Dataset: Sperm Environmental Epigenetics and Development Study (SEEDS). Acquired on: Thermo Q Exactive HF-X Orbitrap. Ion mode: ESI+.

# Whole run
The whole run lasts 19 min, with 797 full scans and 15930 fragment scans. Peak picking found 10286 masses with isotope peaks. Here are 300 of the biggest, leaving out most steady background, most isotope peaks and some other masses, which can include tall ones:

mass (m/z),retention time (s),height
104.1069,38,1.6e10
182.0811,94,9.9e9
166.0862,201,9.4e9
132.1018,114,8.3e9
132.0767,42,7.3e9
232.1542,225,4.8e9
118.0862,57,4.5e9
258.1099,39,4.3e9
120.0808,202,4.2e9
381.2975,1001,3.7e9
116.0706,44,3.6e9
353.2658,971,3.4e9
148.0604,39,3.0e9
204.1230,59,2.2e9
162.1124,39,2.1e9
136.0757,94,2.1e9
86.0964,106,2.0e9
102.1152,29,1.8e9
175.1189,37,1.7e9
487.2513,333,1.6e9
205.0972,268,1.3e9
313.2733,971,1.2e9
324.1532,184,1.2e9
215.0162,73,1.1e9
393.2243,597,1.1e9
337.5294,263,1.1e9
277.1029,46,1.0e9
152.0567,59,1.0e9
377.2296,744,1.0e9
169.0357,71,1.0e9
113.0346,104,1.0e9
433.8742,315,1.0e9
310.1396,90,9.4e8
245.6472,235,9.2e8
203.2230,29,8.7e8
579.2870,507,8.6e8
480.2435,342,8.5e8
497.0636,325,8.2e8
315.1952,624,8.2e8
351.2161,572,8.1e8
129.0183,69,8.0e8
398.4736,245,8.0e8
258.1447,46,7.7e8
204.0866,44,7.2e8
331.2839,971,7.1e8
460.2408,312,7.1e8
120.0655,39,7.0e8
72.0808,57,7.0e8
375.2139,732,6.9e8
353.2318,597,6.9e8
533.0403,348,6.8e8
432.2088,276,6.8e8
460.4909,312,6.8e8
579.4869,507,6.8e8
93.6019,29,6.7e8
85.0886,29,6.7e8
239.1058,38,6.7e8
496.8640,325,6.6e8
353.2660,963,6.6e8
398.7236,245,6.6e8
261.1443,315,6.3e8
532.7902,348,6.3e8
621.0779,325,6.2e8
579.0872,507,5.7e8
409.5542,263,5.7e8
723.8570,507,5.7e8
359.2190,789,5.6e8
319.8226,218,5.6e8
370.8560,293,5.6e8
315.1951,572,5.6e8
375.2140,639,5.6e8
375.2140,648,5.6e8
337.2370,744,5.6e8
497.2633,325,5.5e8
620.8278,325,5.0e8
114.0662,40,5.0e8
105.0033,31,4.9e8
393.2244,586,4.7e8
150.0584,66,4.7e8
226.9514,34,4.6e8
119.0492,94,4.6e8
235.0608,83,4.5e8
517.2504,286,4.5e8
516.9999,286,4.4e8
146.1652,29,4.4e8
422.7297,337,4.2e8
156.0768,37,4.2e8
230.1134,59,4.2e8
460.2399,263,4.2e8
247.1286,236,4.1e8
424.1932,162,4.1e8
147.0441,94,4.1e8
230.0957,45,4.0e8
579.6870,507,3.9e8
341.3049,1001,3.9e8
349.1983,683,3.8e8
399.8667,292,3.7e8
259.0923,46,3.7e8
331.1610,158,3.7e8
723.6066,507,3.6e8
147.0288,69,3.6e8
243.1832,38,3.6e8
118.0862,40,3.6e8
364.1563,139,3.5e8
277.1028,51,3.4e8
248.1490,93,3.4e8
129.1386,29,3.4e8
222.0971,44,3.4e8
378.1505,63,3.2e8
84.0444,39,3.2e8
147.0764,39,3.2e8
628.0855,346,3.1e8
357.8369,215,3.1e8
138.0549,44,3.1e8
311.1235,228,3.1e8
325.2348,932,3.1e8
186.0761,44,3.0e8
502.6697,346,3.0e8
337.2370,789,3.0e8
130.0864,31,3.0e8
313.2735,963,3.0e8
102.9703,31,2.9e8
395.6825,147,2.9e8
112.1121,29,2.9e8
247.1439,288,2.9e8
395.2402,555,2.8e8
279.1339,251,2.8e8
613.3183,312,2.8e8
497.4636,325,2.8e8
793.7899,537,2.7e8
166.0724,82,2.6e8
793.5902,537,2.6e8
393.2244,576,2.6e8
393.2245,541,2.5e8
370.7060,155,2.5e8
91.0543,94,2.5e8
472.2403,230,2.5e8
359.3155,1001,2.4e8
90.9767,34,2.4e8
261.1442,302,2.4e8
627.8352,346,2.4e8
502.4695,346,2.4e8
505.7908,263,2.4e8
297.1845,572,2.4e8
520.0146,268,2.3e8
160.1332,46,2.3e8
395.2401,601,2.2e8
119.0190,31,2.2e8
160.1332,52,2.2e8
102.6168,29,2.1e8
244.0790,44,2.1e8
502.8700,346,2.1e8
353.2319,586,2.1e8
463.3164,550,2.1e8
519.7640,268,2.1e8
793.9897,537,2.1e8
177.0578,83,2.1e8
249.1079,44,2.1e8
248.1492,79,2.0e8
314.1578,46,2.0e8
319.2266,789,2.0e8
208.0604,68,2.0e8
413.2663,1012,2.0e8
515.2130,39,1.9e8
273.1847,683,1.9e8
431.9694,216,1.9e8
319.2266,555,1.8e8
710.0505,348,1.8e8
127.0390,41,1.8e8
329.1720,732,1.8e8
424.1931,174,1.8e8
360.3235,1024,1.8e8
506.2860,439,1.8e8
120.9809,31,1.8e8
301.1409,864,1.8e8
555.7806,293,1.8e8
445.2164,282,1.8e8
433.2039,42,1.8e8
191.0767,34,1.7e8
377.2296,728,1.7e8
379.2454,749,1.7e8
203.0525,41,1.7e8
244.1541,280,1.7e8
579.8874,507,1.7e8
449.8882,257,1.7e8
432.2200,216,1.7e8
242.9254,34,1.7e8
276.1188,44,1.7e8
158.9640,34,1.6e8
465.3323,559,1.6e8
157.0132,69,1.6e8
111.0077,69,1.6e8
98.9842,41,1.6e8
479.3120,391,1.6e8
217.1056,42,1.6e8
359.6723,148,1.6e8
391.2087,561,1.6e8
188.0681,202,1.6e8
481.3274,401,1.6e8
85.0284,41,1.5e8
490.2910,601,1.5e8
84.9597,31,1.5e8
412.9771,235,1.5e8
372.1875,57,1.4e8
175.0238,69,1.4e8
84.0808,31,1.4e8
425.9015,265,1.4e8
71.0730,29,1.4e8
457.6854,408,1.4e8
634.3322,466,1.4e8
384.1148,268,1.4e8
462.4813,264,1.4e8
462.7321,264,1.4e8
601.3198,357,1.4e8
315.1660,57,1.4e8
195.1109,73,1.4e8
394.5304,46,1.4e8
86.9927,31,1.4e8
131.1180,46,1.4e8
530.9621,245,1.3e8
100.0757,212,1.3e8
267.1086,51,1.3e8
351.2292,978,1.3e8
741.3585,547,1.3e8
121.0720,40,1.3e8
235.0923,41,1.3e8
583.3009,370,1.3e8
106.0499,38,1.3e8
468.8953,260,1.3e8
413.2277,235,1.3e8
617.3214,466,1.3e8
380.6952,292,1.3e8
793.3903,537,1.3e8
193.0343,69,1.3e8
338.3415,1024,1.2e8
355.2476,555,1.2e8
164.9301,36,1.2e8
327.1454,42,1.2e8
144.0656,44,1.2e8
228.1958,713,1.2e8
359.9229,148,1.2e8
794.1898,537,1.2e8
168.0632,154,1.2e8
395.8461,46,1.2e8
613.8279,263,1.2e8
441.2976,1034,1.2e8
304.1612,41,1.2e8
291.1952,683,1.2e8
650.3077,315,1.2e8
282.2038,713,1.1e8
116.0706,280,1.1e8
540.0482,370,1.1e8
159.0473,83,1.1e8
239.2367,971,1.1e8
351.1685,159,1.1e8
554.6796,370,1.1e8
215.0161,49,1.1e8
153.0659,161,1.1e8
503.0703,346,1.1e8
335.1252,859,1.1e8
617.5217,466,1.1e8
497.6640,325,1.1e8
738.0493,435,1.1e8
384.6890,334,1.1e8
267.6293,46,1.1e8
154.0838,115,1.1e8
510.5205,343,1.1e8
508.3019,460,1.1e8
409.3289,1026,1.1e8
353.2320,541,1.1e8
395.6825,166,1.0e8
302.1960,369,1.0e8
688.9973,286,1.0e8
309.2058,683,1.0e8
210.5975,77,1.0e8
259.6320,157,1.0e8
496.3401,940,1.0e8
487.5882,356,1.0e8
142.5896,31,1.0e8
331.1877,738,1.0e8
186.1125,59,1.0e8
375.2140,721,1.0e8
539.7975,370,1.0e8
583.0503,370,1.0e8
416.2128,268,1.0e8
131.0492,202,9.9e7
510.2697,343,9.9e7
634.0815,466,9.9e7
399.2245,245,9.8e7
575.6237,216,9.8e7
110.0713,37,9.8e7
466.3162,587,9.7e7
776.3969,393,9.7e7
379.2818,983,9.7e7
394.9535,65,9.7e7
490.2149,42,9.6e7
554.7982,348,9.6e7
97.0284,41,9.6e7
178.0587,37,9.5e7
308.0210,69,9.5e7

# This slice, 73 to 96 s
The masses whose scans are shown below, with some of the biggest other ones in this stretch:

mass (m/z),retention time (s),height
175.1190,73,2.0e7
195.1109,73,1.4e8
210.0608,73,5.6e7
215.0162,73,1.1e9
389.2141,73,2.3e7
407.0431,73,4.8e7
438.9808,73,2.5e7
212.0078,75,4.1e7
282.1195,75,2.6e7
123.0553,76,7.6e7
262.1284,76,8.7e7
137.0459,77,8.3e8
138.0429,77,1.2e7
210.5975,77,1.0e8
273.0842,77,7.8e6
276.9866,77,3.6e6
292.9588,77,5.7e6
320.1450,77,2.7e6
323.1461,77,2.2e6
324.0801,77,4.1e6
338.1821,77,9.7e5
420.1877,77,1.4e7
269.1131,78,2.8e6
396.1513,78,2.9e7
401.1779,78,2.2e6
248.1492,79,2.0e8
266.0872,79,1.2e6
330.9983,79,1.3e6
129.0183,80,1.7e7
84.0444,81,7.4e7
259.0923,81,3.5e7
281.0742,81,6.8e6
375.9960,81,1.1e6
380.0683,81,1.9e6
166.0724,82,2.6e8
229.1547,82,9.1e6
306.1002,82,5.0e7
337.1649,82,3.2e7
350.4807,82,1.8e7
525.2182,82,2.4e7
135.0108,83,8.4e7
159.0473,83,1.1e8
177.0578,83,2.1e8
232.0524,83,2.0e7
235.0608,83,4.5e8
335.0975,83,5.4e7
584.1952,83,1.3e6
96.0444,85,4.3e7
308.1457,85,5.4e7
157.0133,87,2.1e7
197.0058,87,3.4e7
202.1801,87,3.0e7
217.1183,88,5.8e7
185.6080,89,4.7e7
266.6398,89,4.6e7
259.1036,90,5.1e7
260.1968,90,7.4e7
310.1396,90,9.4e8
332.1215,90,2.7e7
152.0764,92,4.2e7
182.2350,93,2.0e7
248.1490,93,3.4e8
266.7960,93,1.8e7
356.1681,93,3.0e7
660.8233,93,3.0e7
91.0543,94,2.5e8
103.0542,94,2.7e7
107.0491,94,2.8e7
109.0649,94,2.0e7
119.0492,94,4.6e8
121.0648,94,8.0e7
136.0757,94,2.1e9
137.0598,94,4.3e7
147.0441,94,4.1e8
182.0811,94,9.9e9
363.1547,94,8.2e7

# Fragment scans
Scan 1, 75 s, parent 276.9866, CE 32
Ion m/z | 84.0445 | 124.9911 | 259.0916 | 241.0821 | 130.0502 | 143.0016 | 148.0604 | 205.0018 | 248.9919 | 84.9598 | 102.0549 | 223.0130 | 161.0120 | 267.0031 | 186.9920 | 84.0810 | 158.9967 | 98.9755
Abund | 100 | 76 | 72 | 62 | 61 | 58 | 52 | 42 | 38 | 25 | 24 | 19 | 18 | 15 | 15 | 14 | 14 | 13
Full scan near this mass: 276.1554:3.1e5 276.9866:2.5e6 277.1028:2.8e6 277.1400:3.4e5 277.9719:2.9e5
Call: Reads as calcium adduct ion (CaC7H9O9+). A better scan would help confirm this. The spectrum may be mixed.

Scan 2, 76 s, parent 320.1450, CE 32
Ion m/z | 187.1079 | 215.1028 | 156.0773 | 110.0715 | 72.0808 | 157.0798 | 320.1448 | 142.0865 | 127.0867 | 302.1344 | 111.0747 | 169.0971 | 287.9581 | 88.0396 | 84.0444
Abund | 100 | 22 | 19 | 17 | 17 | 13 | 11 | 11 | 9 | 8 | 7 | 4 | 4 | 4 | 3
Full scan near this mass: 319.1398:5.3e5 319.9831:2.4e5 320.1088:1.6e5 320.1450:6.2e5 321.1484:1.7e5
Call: C12H22N3O7+; most likely C12H21N3O7 as [M+H]+. No structure assigned. Likely class: Polypeptides.
Peaks:
  m/z 320.1448 C12H22N3O7+ (precursor)
  m/z 302.1344 C12H20N3O6+ (loss of H2O)
  m/z 215.1028 C9H15N2O4+
  m/z 187.1079 C8H15N2O3+
  m/z 169.0971 C8H13N2O2+
  m/z 156.0773 C6H10N3O2+
  m/z 142.0865 C7H12NO2+
  m/z 127.0867 C6H11N2O+
  m/z 110.0715 C5H8N3+
  m/z 72.0808 C4H10N+
Ranked candidates for C12H21N3O7 [M+H]+:
  49% Asp-Val-Ser, CC(C)C(NC(=O)C(N)CC(=O)O)C(=O)NC(CO)C(=O)O
  51% other

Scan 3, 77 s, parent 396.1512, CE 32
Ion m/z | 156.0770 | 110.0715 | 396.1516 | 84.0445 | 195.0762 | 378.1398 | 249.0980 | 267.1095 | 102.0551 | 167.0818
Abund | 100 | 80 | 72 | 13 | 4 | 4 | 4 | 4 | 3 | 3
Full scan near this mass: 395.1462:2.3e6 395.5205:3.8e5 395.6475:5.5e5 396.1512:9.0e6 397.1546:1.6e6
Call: Tentatively NC(CCC(=O)O)C(=O)NC(CCC(=O)O)C(=O)NC(Cc1cnc[nH]1)C(=O)O or a related isomer (C16H23N5O8, [M+H-H2O]+). Likely class: Polypeptides.
Peaks:
  m/z 396.1516 C16H22N5O7+ (precursor)
  m/z 378.1398 C16H20N5O6+ (loss of H2O)
  m/z 195.0762 C9H11N2O3+
  m/z 156.0770 C6H10N3O2+
  m/z 110.0715 C5H8N3+
  m/z 84.0445 C4H6NO+

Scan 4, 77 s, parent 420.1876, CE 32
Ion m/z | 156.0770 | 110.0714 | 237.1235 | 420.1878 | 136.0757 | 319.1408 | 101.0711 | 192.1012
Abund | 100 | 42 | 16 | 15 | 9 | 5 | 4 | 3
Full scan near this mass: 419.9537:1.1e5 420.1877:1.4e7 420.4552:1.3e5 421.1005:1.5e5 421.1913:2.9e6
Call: Tentatively CC(O)C(N)C(=O)NC(Cc1ccc(O)cc1)C(=O)NC(Cc1cnc[nH]1)C(=O)O or a related isomer (C19H25N5O6, [M+H]+). Likely class: Polypeptides.
Peaks:
  m/z 420.1878 C19H26N5O6+ (precursor)
  m/z 319.1408 C15H19N4O4+
  m/z 237.1235 C12H17N2O3+
  m/z 156.0770 C6H10N3O2+
  m/z 136.0757 C8H10NO+
  m/z 110.0714 C5H8N3+

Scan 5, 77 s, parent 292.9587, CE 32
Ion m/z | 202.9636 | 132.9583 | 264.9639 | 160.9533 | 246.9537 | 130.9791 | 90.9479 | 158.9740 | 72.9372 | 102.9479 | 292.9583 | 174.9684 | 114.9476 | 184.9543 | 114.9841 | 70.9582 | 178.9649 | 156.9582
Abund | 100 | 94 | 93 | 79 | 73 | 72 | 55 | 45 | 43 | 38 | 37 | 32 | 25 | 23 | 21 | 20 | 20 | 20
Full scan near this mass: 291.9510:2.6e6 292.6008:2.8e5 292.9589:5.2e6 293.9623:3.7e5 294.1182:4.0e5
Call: Reads as inorganic or metal-containing ion.

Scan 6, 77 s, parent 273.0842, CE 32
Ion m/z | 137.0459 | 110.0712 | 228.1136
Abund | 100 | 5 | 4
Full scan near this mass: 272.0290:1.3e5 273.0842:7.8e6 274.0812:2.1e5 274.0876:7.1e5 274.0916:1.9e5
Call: Tentative composition C10H9N8O2+.
Peaks:
  m/z 137.0459 C5H5N4O+

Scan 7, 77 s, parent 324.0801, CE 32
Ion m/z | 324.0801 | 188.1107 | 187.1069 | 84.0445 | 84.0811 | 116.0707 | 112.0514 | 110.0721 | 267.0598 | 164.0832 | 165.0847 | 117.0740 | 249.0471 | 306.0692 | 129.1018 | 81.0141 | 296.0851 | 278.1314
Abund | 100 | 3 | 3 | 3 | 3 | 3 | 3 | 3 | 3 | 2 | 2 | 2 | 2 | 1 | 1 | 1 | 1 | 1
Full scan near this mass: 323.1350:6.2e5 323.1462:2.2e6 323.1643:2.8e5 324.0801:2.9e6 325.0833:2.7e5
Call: The ion is C11H15N3NaO7+. This ion alone may not settle the call.
Peaks:
  m/z 324.0801 C11H15N3NaO7+ (precursor)
  m/z 306.0692 C11H13N3NaO6+ (loss of H2O)
  m/z 296.0851 C10H15N3NaO6+ (loss of CO)
  m/z 267.0598 C9H12N2NaO6+ (loss of C2H3NO)
  m/z 187.1069 C8H15N2O3+
  m/z 164.0832 C10H12O2+•
  m/z 129.1018 C6H13N2O+
  m/z 116.0707 C5H10NO2+
  m/z 112.0514 C4H6N3O+
  m/z 110.0721 C5H8N3+
  m/z 84.0811 C5H10N+
  m/z 84.0445 C4H6NO+

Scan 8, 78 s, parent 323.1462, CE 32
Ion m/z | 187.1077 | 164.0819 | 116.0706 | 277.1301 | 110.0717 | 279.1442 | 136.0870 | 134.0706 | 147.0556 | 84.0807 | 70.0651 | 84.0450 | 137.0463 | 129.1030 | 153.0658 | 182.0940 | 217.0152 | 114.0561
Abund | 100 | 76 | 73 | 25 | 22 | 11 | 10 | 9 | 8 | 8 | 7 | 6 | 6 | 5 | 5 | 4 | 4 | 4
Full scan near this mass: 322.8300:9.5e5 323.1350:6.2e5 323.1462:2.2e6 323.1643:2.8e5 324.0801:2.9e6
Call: Tentative composition C13H19N6O4+. This ion alone may not settle the call.
Peaks:
  m/z 187.1077 C8H15N2O3+
  m/z 164.0819 C8H10N3O+
  m/z 153.0658 C7H9N2O2+
  m/z 147.0556 C8H7N2O+
  m/z 137.0463 C5H5N4O+
  m/z 136.0870 C7H10N3+
  m/z 134.0706 C7H8N3+
  m/z 129.1030 C6H13N2O+
  m/z 116.0706 C5H10NO2+
  m/z 110.0717 C5H8N3+
  m/z 84.0807 C5H10N+
  m/z 84.0450 C4H6NO+
  m/z 70.0651 C4H8N+

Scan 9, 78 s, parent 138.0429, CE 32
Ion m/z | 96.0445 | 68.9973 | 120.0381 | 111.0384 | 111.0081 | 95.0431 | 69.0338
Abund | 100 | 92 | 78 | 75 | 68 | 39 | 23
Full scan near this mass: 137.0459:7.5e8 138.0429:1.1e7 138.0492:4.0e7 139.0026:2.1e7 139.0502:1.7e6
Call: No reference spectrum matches. No confident formula. By mass alone: 96.0445 C5H6NO+, 69.0338 C4H5O+. The spectrum may be mixed.

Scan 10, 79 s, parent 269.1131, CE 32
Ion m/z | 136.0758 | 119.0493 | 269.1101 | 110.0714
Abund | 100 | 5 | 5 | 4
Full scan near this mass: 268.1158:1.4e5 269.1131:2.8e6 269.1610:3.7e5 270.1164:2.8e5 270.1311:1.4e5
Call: Tentatively Tyrosyl-Serine, NC(Cc1ccc(O)cc1)C(=O)NC(CO)C(=O)O or a related isomer (C12H16N2O5, [M+H]+). Likely class: Carboxylic acids and derivatives.
Peaks:
  m/z 136.0758 C8H10NO+
  m/z 119.0493 C8H7O+

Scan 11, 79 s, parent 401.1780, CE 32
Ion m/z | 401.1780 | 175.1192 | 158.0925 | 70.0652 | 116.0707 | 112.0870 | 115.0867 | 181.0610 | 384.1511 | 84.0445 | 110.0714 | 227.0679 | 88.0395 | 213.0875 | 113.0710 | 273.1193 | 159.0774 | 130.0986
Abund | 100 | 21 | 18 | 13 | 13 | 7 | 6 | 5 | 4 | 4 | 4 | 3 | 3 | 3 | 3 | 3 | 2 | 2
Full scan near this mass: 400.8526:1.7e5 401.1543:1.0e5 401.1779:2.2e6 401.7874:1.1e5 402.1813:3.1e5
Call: Tentatively NC(N)=NCCCC(NC(=O)C(CC(=O)O)NC(=O)C1CCC(=O)N1)C(=O)O or a related isomer (C15H24N6O7, [M+H]+).
Peaks:
  m/z 401.1780 C15H25N6O7+ (precursor)
  m/z 384.1511 C15H22N5O7+ (loss of NH3)
  m/z 273.1193 C10H17N4O5+
  m/z 181.0610 C8H9N2O3+
  m/z 175.1192 C6H15N4O2+
  m/z 159.0774 C6H11N2O3+
  m/z 158.0925 C6H12N3O2+
  m/z 116.0707 C5H10NO2+
  m/z 115.0867 C5H11N2O+
  m/z 113.0710 C5H9N2O+
  m/z 112.0870 C5H10N3+
  m/z 110.0714 C5H8N3+
  m/z 88.0395 C3H6NO2+
  m/z 84.0445 C4H6NO+
  m/z 70.0652 C4H8N+
Ranked candidates for C15H24N6O7 [M+H]+:
  28% NC(N)=NCCCC(NC(=O)C(CC(=O)O)NC(=O)C1CCC(=O)N1)C(=O)O
  5% NC(N)=NCCCC(NC(=O)CC(NC(=O)C1CCC(=O)N1)C(=O)O)C(=O)O (in silico)
  67% other

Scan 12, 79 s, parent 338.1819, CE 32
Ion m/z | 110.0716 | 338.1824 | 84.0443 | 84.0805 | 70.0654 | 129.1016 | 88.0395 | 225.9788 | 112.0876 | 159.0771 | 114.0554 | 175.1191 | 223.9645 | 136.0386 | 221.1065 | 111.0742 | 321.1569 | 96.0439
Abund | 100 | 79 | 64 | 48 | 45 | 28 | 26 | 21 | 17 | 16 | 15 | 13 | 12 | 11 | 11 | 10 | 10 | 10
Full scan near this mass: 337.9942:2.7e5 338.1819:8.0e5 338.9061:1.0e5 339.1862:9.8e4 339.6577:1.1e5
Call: Tentative composition C15H24N5O4+.
Peaks:
  m/z 338.1824 C15H24N5O4+ (precursor)
  m/z 321.1569 C15H21N4O4+ (loss of NH3)
  m/z 175.1191 C6H15N4O2+
  m/z 159.0771 C6H11N2O3+
  m/z 136.0386 C7H6NO2+
  m/z 129.1016 C6H13N2O+
  m/z 114.0554 C5H8NO2+
  m/z 112.0876 C5H10N3+
  m/z 110.0716 C5H8N3+
  m/z 96.0439 C5H6NO+
  m/z 88.0395 C3H6NO2+
  m/z 84.0805 C5H10N+
  m/z 84.0443 C4H6NO+
  m/z 70.0654 C4H8N+

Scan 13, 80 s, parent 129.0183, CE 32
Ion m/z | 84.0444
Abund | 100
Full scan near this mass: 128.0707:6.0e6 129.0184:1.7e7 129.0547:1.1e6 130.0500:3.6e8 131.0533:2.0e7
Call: The ion is C5H5O4+. This ion alone may not settle the call. Much of the strong signal is not assigned to this ion.

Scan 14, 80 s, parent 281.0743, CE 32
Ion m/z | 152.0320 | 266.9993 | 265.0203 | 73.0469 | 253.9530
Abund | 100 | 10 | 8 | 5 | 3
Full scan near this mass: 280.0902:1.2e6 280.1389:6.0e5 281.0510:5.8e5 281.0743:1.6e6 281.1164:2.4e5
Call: The ion is C10H14N2NaO6+. This ion alone may not settle the call.
Peaks:
  m/z 152.0320 C5H7NNaO3+

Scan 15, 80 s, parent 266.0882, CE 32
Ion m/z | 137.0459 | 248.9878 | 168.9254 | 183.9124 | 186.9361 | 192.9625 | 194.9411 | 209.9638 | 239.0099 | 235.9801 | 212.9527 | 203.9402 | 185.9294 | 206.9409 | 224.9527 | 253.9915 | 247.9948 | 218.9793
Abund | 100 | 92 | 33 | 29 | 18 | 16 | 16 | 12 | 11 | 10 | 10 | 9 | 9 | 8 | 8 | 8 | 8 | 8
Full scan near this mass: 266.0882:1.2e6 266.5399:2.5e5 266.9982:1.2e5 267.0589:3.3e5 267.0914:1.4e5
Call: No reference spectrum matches. No confident formula. Losses from the precursor: C5H7NO3 to 137.0459. By mass alone: 137.0459 C5H5N4O+.

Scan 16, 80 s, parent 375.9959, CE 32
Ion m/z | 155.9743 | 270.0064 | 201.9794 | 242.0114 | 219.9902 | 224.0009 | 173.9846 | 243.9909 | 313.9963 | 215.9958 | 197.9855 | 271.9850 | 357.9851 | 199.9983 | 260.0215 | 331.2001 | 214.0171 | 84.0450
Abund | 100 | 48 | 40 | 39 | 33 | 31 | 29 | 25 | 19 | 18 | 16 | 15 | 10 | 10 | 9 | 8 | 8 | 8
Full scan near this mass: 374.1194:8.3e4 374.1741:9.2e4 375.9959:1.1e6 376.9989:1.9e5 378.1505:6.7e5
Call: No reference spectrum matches. Tentative formulas, best first: C10H13NNaO9P2+ 0.23. By mass alone: 84.0450 C4H6NO+.

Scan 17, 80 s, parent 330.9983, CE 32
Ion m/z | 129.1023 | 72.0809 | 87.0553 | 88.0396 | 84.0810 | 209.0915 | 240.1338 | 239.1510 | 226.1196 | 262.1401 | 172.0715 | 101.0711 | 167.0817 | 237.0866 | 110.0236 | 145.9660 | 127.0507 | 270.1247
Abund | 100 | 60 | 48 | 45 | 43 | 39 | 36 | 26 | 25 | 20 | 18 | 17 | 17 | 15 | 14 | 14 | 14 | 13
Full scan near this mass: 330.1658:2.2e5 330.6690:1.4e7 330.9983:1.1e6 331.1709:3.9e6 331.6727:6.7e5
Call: Reads as inorganic or metal-containing ion. A better scan would help confirm this. The spectrum may be mixed.

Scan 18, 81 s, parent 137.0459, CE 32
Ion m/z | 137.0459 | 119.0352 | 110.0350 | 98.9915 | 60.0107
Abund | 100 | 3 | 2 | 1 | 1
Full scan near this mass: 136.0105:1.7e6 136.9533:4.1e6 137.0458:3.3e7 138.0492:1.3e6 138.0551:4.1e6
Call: Tentatively Hypoxanthine, Oc1ncnc2nc[nH]c12 or a related isomer (C5H4N4O, [M+H]+).
Peaks:
  m/z 137.0459 C5H5N4O+ (precursor)
  m/z 119.0352 C5H3N4+ (loss of H2O)
  m/z 110.0350 C4H4N3O+ (loss of HCN)
Ranked candidates for C5H4N4O [M+H]+:
  41% Hypoxanthine, Oc1ncnc2nc[nH]c12
  30% Allopurinol, Oc1ncnc2n[nH]cc12
  8% 9-hydroxypurine, On1cnc2cncnc21
  21% other

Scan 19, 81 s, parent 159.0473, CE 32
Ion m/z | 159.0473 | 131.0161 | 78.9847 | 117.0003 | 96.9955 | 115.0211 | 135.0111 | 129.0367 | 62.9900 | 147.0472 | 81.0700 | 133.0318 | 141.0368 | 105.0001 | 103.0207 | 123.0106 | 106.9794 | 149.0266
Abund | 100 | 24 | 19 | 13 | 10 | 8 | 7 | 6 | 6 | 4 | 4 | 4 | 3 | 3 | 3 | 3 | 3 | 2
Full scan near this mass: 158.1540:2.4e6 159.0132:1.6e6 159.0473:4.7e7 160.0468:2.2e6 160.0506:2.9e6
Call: Tentative composition C7H11O2S+. This ion alone may not settle the call.
Peaks:
  m/z 159.0473 C7H11O2S+ (precursor)
  m/z 141.0368 C7H9OS+ (loss of H2O)
  m/z 133.0318 C5H9O2S+ (loss of C2H2)
  m/z 131.0161 C5H7O2S+ (loss of C2H4)
  m/z 129.0367 C6H9OS+ (loss of CH2O)
  m/z 117.0003 C4H5O2S+ (loss of C3H6)
  m/z 115.0211 C5H7OS+ (loss of C2H4O)
  m/z 105.0001 C3H5O2S+ (loss of C4H6)
  m/z 103.0207 C4H7OS+ (loss of C3H4O)
  m/z 81.0700 C6H9+ (loss of CH2O2S)
  m/z 78.9847 CH3O2S+ (loss of C6H8)
  m/z 62.9900 CH3OS+ (loss of C6H8O)

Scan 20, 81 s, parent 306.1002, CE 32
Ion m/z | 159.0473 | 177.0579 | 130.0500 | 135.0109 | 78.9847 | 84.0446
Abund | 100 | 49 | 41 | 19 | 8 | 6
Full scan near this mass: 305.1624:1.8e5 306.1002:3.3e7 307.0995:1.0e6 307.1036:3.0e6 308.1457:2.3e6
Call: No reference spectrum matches. Tentative formulas, best first: C12H20NO6S+ 0.89. Top candidate: [M+H]+ of C12H19NO6S. If C12H20NO6S+: peaks explained: 177.0579 C7H13O3S+, 159.0473 C7H11O2S+, 135.0109 C4H7O3S+, 130.0500 C5H8NO3+, 84.0446 C4H6NO+, 78.9847 CH3O2S+. Losses from the precursor: C5H7NO3 to 177.0579.

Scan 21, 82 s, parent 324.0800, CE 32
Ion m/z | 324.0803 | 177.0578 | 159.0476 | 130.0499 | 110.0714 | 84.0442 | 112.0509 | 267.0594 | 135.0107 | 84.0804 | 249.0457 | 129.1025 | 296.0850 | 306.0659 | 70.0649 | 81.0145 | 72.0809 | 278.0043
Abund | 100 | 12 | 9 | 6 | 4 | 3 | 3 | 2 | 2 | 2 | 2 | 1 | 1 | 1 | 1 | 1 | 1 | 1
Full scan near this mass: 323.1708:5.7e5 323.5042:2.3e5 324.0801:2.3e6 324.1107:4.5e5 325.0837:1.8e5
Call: The ion is C11H15N3NaO7+. This ion alone may not settle the call.

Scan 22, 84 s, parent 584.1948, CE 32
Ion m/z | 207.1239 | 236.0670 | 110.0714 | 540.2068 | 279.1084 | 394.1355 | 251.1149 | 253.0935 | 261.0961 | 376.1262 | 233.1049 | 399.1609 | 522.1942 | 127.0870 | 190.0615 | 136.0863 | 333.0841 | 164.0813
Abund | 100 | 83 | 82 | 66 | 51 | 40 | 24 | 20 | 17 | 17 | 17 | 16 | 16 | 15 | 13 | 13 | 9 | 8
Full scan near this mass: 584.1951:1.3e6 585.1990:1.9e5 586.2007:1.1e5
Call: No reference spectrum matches. No confident formula. Losses from the precursor: CO2 to 540.2068. By mass alone: 164.0813 C8H10N3O+, 127.0870 C6H11N2O+, 110.0714 C5H8N3+.

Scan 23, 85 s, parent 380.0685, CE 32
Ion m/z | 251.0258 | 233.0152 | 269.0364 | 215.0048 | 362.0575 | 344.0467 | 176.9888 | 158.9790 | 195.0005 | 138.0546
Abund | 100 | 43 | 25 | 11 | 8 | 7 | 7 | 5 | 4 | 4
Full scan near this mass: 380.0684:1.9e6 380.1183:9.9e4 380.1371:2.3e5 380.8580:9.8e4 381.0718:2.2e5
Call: Ion C10H14N5O11+; neutral C10H13N5O11, RDBE 7; structure open.
Peaks:
  m/z 362.0575 C10H12N5O10+ (loss of H2O)
  m/z 344.0467 C10H10N5O9+ (loss of 2 H2O)
  m/z 269.0364 C5H9N4O9+
  m/z 251.0258 C5H7N4O8+
  m/z 233.0152 C5H5N4O7+
  m/z 215.0048 C5H3N4O6+

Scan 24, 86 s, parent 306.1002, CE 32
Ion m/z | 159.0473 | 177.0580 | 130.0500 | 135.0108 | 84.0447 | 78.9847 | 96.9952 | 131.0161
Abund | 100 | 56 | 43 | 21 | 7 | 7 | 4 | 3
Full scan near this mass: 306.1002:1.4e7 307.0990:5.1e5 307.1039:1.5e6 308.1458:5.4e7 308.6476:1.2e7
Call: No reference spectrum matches. Tentative formulas, best first: C12H20NO6S+ 0.89. Top candidate: [M+H]+ of C12H19NO6S. If C12H20NO6S+: fragment formulas: 177.0580 C7H13O3S+, 159.0473 C7H11O2S+, 135.0108 C4H7O3S+, 130.0500 C5H8NO3+, 96.9952 CH5O3S+, 84.0447 C4H6NO+, 78.9847 CH3O2S+. Losses from the precursor: C5H7NO3 to 177.0580.

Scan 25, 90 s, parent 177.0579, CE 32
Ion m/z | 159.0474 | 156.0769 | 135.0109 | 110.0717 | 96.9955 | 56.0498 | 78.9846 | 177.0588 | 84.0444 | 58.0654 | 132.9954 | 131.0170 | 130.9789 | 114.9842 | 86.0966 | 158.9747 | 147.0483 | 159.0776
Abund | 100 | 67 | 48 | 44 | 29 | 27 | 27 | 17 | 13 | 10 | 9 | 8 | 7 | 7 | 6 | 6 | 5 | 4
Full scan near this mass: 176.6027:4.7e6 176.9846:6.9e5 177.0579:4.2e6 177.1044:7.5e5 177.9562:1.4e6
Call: Tentative composition C7H13O3S+. A better scan would help confirm this. The spectrum may be mixed.
Peaks:
  m/z 177.0588 C7H13O3S+ (precursor)
  m/z 159.0474 C7H11O2S+ (loss of H2O)
  m/z 147.0483 C6H11O2S+ (loss of CH2O)
  m/z 135.0109 C4H7O3S+ (loss of C3H6)
  m/z 132.9954 C4H5O3S+ (loss of C3H8)
  m/z 131.0170 C5H7O2S+ (loss of C2H6O)
  m/z 114.9842 C4H3O2S+
  m/z 96.9955 CH5O3S+ (loss of C6H8)
  m/z 78.9846 CH3O2S+ (loss of C6H10O)

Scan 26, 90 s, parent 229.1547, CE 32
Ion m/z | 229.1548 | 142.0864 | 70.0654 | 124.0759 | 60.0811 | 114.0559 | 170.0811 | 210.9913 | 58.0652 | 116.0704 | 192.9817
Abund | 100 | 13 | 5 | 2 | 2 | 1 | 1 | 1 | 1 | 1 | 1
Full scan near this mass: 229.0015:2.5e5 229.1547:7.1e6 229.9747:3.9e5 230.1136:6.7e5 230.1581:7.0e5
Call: Likely Tmap, CC(C(=O)N1CCCC1C(=O)[O-])[N+](C)(C)C (C11H21N2O3, [M]+). Likely class: Carboxylic acids and derivatives.
Peaks:
  m/z 229.1548 C11H21N2O3+ (precursor)
  m/z 170.0811 C8H12NO3+ (loss of C3H9N)
  m/z 142.0864 C7H12NO2+ (loss of C4H9NO)
  m/z 124.0759 C7H10NO+
  m/z 116.0704 C5H10NO2+
  m/z 114.0559 C5H8NO2+
  m/z 70.0654 C4H8N+ pyrrolinium (proline/pyrrolidine immonium)
  m/z 60.0811 C3H10N+ protonated trimethylamine
  m/z 58.0652 C3H8N+
Ranked candidates for C11H20N2O3 [M]+:
  70% Tmap, CC(C(=O)N1CCCC1C(=O)[O-])[N+](C)(C)C
  30% other

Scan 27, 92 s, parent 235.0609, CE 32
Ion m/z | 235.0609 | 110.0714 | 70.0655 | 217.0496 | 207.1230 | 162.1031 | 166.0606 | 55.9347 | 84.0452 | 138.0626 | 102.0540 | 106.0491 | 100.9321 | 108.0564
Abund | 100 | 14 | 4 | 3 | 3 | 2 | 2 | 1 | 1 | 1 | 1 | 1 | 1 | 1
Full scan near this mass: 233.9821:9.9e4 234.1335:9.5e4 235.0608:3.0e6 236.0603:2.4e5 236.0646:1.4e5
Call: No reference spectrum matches. No confident formula. Losses from the precursor: H2O to 217.0496. By mass alone: 110.0714 C5H8N3+, 70.0655 C4H8N+.

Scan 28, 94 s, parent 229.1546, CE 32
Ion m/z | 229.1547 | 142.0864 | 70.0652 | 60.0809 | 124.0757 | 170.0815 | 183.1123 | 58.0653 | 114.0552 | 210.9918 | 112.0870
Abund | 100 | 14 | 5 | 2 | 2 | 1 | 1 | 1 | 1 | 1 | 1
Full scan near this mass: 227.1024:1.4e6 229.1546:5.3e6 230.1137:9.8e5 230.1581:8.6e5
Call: Likely Tmap, CC(C(=O)N1CCCC1C(=O)[O-])[N+](C)(C)C (C11H21N2O3, [M]+). Likely class: Carboxylic acids and derivatives.
Peaks:
  m/z 229.1547 C11H21N2O3+ (precursor)
  m/z 183.1123 C9H15N2O2+ (loss of C2H6O)
  m/z 170.0815 C8H12NO3+ (loss of C3H9N)
  m/z 142.0864 C7H12NO2+ (loss of C4H9NO)
  m/z 124.0757 C7H10NO+
  m/z 114.0552 C5H8NO2+
  m/z 70.0652 C4H8N+ pyrrolinium (proline/pyrrolidine immonium)
  m/z 60.0809 C3H10N+ protonated trimethylamine
  m/z 58.0653 C3H8N+
Ranked candidates for C11H20N2O3 [M]+:
  70% Tmap, CC(C(=O)N1CCCC1C(=O)[O-])[N+](C)(C)C
  30% other

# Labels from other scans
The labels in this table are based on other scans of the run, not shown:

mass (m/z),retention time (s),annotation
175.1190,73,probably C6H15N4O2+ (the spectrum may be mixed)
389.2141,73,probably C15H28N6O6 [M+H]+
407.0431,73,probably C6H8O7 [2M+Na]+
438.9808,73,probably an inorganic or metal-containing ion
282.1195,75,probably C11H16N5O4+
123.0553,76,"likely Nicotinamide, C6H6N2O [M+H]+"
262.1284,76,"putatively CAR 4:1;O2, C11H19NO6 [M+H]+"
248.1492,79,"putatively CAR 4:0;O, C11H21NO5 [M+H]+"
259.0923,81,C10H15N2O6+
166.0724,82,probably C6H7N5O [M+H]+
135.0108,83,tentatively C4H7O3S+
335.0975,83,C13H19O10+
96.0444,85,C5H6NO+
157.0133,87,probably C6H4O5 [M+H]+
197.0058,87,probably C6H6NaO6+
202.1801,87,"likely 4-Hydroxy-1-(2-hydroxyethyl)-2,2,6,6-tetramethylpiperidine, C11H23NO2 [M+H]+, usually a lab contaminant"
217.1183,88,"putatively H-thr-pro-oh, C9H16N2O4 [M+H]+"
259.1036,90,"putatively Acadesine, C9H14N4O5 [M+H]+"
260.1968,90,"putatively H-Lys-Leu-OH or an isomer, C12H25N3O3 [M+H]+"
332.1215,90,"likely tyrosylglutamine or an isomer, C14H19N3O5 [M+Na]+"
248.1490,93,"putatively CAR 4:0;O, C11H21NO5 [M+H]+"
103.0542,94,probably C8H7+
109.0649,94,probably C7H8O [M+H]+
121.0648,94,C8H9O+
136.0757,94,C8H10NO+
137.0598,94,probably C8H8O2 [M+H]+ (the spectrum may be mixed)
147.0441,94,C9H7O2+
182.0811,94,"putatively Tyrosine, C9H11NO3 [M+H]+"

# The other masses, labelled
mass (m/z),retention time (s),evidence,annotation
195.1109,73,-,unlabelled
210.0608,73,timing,probably [M+NH4]+ of the molecule that gives 407.0431 (C6H8O7)
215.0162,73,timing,probably [M+Na]+ of the molecule that gives 407.0431 (C6H8O7)
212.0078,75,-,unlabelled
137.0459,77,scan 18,"tentatively Hypoxanthine or an isomer, C5H4N4O [M+H]+"
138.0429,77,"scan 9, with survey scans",probably an isotope peak of 137.0459
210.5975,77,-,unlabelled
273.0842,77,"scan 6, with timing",probably [2M+H]+ of the molecule that gives 137.0459 (tentatively Hypoxanthine or an isomer)
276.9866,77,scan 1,probably a calcium adduct ion
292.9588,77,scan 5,probably an inorganic or metal-containing ion
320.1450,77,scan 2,probably C12H21N3O7 [M+H]+
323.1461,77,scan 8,tentatively C13H19N6O4+
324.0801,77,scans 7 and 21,probably C11H15N3NaO7+
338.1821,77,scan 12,tentatively C15H24N5O4+
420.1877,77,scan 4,"tentatively CC(O)C(N)C(=O)NC(Cc1ccc(O)cc1)C(=O)NC(Cc1cnc[nH]1)C(=O)O or an isomer, C19H25N5O6 [M+H]+"
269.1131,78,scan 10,"tentatively Tyrosyl-Serine or an isomer, C12H16N2O5 [M+H]+"
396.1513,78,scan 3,"tentatively NC(CCC(=O)O)C(=O)NC(CCC(=O)O)C(=O)NC(Cc1cnc[nH]1)C(=O)O or an isomer, C16H23N5O8 [M+H-H2O]+"
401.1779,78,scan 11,"tentatively NC(N)=NCCCC(NC(=O)C(CC(=O)O)NC(=O)C1CCC(=O)N1)C(=O)O or an isomer, C15H24N6O7 [M+H]+"
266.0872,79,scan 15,unlabelled
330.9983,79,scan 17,probably an inorganic or metal-containing ion
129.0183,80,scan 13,probably C5H5O4+ (the spectrum may be mixed)
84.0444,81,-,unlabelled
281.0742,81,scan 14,probably C10H14N2NaO6+
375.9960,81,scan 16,unlabelled
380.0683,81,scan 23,C10H14N5O11+
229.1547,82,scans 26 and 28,"likely Tmap, C11H21N2O3 [M]+"
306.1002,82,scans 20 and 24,unlabelled
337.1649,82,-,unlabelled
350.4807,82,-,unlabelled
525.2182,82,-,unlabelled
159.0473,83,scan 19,tentatively C7H11O2S+
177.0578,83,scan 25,tentatively C7H13O3S+ (the spectrum may be mixed)
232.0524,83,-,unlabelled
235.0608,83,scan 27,unlabelled
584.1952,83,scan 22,unlabelled
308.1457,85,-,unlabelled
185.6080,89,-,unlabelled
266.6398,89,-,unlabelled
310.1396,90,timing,probably [M+H]+ of the molecule that gives 332.1215 (likely tyrosylglutamine or an isomer)
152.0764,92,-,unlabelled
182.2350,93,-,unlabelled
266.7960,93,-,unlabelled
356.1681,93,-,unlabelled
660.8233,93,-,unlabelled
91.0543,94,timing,probably [M+H-H2O]+ of the molecule that gives 109.0649 (C7H8O)
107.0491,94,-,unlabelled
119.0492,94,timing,probably [M+H-H2O]+ of the molecule that gives 137.0598 (C8H8O2)
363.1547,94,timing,probably [2M+H]+ of the molecule that gives 182.0811 (putatively Tyrosine)

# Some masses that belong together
- At 73 s, 3 masses probably come from one molecule, C6H8O7: 407.0431 [2M+Na]+, 215.0162 [M+Na]+ and 210.0608 [M+NH4]+.
- At 77 s, 2 masses probably come from one molecule, tentatively Hypoxanthine or an isomer (C5H4N4O): 137.0459 [M+H]+ and 273.0842 [2M+H]+.
- At 90 s, 2 masses probably come from one molecule, likely tyrosylglutamine or an isomer (C14H19N3O5): 332.1215 [M+Na]+ and 310.1396 [M+H]+.
- At 94 s, 2 masses probably come from one molecule, putatively Tyrosine (C9H11NO3): 182.0811 [M+H]+ and 363.1547 [2M+H]+.
- At 94 s, 2 masses probably come from one molecule, C8H8O2: 137.0598 [M+H]+ and 119.0492 [M+H-H2O]+.
- At 94 s, 2 masses probably come from one molecule, C7H8O: 109.0649 [M+H]+ and 91.0543 [M+H-H2O]+.